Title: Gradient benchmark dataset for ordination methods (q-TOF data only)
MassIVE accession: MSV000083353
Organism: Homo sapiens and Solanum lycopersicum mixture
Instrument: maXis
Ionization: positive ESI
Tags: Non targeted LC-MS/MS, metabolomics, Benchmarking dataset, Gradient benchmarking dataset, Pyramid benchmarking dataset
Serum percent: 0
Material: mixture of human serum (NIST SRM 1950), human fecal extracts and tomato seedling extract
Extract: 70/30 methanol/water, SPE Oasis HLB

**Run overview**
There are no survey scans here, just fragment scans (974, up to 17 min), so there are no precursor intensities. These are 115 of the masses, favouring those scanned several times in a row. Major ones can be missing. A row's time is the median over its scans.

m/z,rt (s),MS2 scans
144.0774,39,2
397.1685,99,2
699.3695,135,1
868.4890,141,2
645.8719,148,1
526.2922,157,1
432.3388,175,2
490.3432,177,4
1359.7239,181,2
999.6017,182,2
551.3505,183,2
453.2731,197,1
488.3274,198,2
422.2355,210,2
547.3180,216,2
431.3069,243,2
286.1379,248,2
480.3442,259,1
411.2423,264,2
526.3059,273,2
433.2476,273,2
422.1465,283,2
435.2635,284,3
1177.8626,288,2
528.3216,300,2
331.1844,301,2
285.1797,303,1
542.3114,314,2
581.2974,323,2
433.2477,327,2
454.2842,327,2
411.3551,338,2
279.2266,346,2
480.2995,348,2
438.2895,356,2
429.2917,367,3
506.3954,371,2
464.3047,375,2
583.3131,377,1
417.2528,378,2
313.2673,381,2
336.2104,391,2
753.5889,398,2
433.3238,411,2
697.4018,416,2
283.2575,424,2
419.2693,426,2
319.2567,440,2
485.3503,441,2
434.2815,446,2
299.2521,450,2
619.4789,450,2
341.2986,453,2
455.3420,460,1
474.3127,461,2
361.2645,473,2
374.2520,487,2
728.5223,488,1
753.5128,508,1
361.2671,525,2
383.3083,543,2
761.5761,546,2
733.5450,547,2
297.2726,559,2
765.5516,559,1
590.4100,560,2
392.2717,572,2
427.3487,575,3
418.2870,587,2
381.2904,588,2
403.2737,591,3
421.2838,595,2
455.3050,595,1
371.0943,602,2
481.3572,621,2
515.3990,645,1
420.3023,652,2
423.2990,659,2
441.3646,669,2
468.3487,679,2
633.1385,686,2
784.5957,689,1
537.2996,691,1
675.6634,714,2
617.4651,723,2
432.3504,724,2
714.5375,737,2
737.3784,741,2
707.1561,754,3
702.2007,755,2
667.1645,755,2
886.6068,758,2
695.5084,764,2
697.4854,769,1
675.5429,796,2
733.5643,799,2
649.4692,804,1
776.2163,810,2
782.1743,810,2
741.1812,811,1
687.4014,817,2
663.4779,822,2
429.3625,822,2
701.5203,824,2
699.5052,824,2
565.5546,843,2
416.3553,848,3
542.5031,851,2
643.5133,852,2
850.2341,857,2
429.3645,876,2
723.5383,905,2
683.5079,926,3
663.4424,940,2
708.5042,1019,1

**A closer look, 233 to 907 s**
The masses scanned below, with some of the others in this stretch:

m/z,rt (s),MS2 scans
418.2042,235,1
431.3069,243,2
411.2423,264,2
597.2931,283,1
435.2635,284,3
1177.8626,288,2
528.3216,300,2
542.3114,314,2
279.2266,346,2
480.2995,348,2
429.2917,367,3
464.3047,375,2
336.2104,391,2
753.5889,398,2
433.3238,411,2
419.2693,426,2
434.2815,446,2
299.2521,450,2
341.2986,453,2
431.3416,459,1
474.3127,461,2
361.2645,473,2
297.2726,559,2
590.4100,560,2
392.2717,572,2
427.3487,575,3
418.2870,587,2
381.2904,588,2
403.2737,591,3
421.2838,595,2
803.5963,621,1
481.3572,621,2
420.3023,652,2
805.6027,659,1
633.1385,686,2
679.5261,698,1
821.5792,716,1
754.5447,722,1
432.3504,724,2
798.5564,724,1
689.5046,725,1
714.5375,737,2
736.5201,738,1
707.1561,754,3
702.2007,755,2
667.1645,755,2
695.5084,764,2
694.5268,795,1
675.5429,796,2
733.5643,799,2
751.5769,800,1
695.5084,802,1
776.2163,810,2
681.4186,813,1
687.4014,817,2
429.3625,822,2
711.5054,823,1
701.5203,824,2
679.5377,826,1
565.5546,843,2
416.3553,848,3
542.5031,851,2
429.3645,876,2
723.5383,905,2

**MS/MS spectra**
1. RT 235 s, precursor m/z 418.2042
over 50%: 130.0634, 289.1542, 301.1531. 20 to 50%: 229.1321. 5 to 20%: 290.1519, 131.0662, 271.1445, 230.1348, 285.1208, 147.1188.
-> Best ion formula, uncertain: C23H32NO4S+. The call may need more than this one scan.
Assigned peaks: m/z 130.0634 C9H8N+; m/z 147.1188 C8H19S+; m/z 290.1519 C20H20NO+

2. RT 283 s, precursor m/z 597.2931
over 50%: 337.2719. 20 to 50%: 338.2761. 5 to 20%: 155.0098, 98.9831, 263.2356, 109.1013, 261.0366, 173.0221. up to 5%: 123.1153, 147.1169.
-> Best ion formula, uncertain: C28H46NaO12+. The call may need more than this one scan.
Assigned peaks: m/z 109.1013 C8H13+; m/z 147.1169 C11H15+

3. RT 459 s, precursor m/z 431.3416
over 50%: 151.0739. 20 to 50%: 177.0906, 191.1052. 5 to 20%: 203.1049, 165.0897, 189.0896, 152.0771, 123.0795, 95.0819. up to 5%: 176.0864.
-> Best ion formula, uncertain: C24H47O6+. The call may need more than this one scan.
Assigned peaks: m/z 123.0795 C8H11O+; m/z 151.0739 C9H11O2+; m/z 165.0897 C10H13O2+; m/z 177.0906 C11H13O2+; m/z 189.0896 C12H13O2+; m/z 191.1052 C12H15O2+; m/z 203.1049 C13H15O2+
Structure candidates for C24H46O6 [M+H]+, most likely first: Sorbitan stearate, CCCCCCCCCCCCCCCCCC(=O)OCC(O)C1OCC(O)C1O (0.26); 2-[2-(2-octadecanoyloxyethoxy)ethoxy]acetic acid, CCCCCCCCCCCCCCCCCC(=O)OCCOCCOCC(=O)O (0.04); not listed (0.70)

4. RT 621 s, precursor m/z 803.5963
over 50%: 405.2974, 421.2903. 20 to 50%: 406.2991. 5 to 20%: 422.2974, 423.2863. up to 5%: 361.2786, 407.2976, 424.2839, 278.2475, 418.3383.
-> Best ion formula, uncertain: C50H79N2O6+. Another ion of the same compound would help confirm this.

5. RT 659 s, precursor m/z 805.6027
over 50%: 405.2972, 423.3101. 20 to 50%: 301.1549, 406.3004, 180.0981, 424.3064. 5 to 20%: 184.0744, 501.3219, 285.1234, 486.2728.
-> Best ion formula, uncertain: C44H85O12+. Another ion of the same compound would help confirm this.
Assigned peaks: m/z 301.1549 C22H21O+; m/z 405.2972 C25H41O4+; m/z 423.3101 C25H43O5+; m/z 501.3219 C23H49O11+

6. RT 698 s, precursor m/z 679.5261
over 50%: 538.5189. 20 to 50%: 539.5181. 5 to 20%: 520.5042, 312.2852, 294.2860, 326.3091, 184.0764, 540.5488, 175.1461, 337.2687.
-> Likely inorganic or metal-containing ion.

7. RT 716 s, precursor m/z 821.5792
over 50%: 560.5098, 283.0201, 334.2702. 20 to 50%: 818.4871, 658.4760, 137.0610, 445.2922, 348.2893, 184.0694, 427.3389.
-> Best ion formula, uncertain: C46H82N2O8P+. A better scan would help confirm this.
Assigned peaks: m/z 137.0610 C8H9O2+; m/z 348.2893 C22H38NO2+

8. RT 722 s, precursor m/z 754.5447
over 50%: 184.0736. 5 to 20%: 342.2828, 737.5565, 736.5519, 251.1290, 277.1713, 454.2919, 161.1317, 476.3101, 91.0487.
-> Best ion formula, uncertain: C42H77NO8P+.
Assigned peaks: m/z 161.1317 C12H17+; m/z 251.1290 C14H19O4+; m/z 342.2828 C23H36NO+; m/z 454.2919 C21H45NO7P+; m/z 476.3101 C24H47NO6P+

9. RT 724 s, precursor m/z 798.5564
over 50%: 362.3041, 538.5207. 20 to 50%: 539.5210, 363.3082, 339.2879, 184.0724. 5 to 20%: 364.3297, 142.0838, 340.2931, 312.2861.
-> A weak lead: PI-Cer 34:0;O3, C40H80NO12P, [M+H]+. A better scan would help confirm this.
Assigned peaks: m/z 184.0724 C5H15NO4P+; m/z 312.2861 C19H38NO2+; m/z 339.2879 C21H39O3+; m/z 362.3041 C23H40NO2+; m/z 538.5207 C34H68NO3+; m/z 539.5210 C38H67O+

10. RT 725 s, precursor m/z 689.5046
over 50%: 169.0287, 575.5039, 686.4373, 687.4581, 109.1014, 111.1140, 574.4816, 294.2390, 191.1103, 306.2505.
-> Best ion formula, uncertain: C38H74O8P+. A better scan would help confirm this.
Assigned peaks: m/z 109.1014 C8H13+; m/z 575.5039 C37H67O4+
Structure candidates for C38H73O8P [M+H]+, most likely first: CCCCCCCCC=CCCCCCCCC(=O)OC(COC(=O)CCCCCCCCCCCCCCC)COP(=O)(O)OC (0.20); CCCCCCCCCC=CCCCCCCCC(=O)OC(COC(=O)CCCCCCCCCCCCCC)COP(=O)(O)OC (0.03); CCCCCCC=CCCCCCCCC(=O)OC(COC(=O)CCCCCCCCCCCCCCCCC)COP(=O)(O)OC (0.03); CCCCCCCC=CCCCCCCCC(=O)OC(COC(=O)CCCCCCCCCCCCCCCC)COP(=O)(O)OC (0.03); CCCCCCCCC=CCCCCCCCCCCCC(=O)OC(COC(=O)CCCCCCCCCCC)COP(=O)(O)OC (0.03); not listed (0.68)

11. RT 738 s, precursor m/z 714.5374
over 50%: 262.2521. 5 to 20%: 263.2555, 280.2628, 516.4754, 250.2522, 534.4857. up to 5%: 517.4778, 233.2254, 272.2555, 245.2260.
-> Best ion formula, uncertain: C36H76NO12+. The call may need more than this one scan.
Assigned peaks: m/z 233.2254 C17H29+; m/z 250.2522 C17H32N+; m/z 262.2521 C18H32N+; m/z 280.2628 C18H34NO+; m/z 516.4754 C34H62NO2+; m/z 534.4857 C34H64NO3+

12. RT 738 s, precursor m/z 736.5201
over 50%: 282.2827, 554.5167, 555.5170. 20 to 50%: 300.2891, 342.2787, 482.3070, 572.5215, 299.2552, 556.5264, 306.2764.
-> Best ion formula, uncertain: C38H75NO10P+. A better scan would help confirm this.
Assigned peaks: m/z 299.2552 C18H35O3+; m/z 300.2891 C18H38NO2+; m/z 306.2764 C20H36NO+; m/z 342.2787 C23H36NO+; m/z 554.5167 C34H68NO4+ (C4H7O6P lost)

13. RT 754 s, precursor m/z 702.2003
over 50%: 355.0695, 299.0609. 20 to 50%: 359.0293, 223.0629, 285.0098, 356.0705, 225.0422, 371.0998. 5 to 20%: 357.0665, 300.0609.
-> Likely siloxane background ion.

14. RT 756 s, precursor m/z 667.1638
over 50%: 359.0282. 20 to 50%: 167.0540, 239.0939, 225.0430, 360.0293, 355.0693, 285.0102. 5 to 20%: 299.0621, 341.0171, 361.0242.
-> Likely siloxane background ion.

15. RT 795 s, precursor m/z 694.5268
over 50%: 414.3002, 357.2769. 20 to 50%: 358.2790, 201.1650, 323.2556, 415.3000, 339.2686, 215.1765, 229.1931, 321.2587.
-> Best ion formula, uncertain: C40H72NO8+. Another ion of the same compound would help confirm this.
Assigned peaks: m/z 201.1650 C15H21+; m/z 229.1931 C17H25+; m/z 321.2587 C24H33+; m/z 323.2556 C20H35O3+; m/z 339.2686 C24H35O+; m/z 357.2769 C24H37O2+

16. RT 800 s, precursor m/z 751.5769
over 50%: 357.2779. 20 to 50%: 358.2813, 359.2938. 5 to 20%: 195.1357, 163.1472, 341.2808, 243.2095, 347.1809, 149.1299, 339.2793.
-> Best ion formula, uncertain: C48H79O6+.
Assigned peaks: m/z 163.1472 C12H19+; m/z 195.1357 C12H19O2+; m/z 243.2095 C18H27+; m/z 341.2808 C24H37O+; m/z 347.1809 C27H23+; m/z 357.2779 C24H37O2+; m/z 359.2938 C24H39O2+

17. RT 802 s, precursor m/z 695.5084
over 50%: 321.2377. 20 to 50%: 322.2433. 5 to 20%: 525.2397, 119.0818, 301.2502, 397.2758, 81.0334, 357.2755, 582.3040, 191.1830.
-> Best ion formula, uncertain: C40H71O9+. Another ion of the same compound would help confirm this.

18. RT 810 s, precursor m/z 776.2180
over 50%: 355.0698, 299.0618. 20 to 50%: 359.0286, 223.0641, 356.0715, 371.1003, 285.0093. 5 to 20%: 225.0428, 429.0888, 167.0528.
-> Likely siloxane background ion.

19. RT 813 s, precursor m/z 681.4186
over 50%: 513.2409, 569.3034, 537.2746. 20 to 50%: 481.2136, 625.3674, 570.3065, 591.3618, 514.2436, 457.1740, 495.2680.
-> Best ion formula, uncertain: C36H58N4NaO7+. The call may need more than this one scan.
Assigned peaks: m/z 457.1740 C20H26N4NaO7+; m/z 481.2136 C26H34NaO7+
Structure candidates for C36H58N4O7 [M+Na]+, most likely first: Fusaristatin A, C=C1NC(=O)C(C)C(CCC(C)C(=O)C=CC(C)=CCCC(C)CCCCCC)OC(=O)C(CCC(N)=O)NC(=O)C(C)CNC1=O (0.27); not listed (0.73)

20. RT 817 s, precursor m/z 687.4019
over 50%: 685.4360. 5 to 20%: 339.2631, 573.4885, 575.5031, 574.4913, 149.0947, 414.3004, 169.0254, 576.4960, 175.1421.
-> Best ion formula, uncertain: C44H56NaO5+. Another ion of the same compound would help confirm this.

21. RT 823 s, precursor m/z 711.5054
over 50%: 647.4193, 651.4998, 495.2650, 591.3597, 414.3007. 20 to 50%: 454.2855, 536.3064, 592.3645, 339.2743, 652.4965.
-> Best ion formula, uncertain: C37H73N2NaO7P+. Another ion of the same compound would help confirm this.

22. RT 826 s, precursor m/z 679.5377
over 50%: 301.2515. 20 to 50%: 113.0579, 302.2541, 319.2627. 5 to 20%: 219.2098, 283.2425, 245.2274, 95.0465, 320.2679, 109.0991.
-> Likely the lipid PE-Cer 34:0;O3 (C36H75N2O7P, [M+H]+). A better scan would help confirm this.
Assigned peaks: m/z 113.0579 C6H9O2+; m/z 219.2098 C16H27+; m/z 245.2274 C18H29+; m/z 283.2425 C21H31+

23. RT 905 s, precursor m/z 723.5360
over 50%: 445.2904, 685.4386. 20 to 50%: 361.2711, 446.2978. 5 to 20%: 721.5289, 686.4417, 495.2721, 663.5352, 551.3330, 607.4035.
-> Best ion formula, uncertain: C40H76NaO9+. Another ion of the same compound would help confirm this.

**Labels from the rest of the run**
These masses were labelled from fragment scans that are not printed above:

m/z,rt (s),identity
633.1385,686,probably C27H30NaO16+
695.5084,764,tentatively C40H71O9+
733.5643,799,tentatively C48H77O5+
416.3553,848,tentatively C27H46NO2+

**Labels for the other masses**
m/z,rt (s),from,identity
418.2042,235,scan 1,tentatively C23H32NO4S+
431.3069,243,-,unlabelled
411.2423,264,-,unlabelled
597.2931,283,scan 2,tentatively C28H46NaO12+
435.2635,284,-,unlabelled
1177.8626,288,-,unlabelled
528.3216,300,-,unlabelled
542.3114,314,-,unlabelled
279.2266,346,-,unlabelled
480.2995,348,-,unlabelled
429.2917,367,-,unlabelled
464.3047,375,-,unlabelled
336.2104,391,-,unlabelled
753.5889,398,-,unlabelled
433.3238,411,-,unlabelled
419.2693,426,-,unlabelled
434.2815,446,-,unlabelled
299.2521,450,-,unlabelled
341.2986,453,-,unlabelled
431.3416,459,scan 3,tentatively C24H47O6+
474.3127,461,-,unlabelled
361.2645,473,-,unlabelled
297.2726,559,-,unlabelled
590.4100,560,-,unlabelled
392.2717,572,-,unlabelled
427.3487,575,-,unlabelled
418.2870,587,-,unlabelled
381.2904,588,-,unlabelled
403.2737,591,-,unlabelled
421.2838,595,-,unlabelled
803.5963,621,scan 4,tentatively C50H79N2O6+
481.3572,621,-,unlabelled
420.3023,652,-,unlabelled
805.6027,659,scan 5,tentatively C44H85O12+
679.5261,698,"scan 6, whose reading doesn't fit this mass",unlabelled
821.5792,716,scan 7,tentatively C46H82N2O8P+
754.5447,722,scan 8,tentatively C42H77NO8P+
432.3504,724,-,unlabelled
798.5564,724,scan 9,"tentatively PI-Cer 34:0;O3, C40H80NO12P [M+H]+"
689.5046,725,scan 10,tentatively C38H74O8P+
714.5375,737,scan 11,tentatively C36H76NO12+
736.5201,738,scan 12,tentatively C38H75NO10P+
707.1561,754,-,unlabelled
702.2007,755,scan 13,probably a siloxane background ion
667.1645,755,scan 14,probably a siloxane background ion
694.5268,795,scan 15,tentatively C40H72NO8+
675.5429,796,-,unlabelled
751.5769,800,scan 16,tentatively C48H79O6+
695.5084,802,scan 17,tentatively C40H71O9+
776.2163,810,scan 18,probably a siloxane background ion
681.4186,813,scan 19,tentatively C36H58N4NaO7+
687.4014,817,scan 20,tentatively C44H56NaO5+
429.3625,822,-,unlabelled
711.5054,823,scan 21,tentatively C37H73N2NaO7P+
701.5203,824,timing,probably [M+Na]+ of the molecule that gives 679.5377 (likely PE-Cer 34:0;O3)
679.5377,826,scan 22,"likely PE-Cer 34:0;O3, C36H75N2O7P [M+H]+"
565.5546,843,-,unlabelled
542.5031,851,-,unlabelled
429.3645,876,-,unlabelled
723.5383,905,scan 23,tentatively C40H76NaO9+

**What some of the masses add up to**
- At 826 s, 2 masses probably come from one molecule, likely PE-Cer 34:0;O3 (C36H75N2O7P): 679.5377 [M+H]+ and 701.5203 [M+Na]+.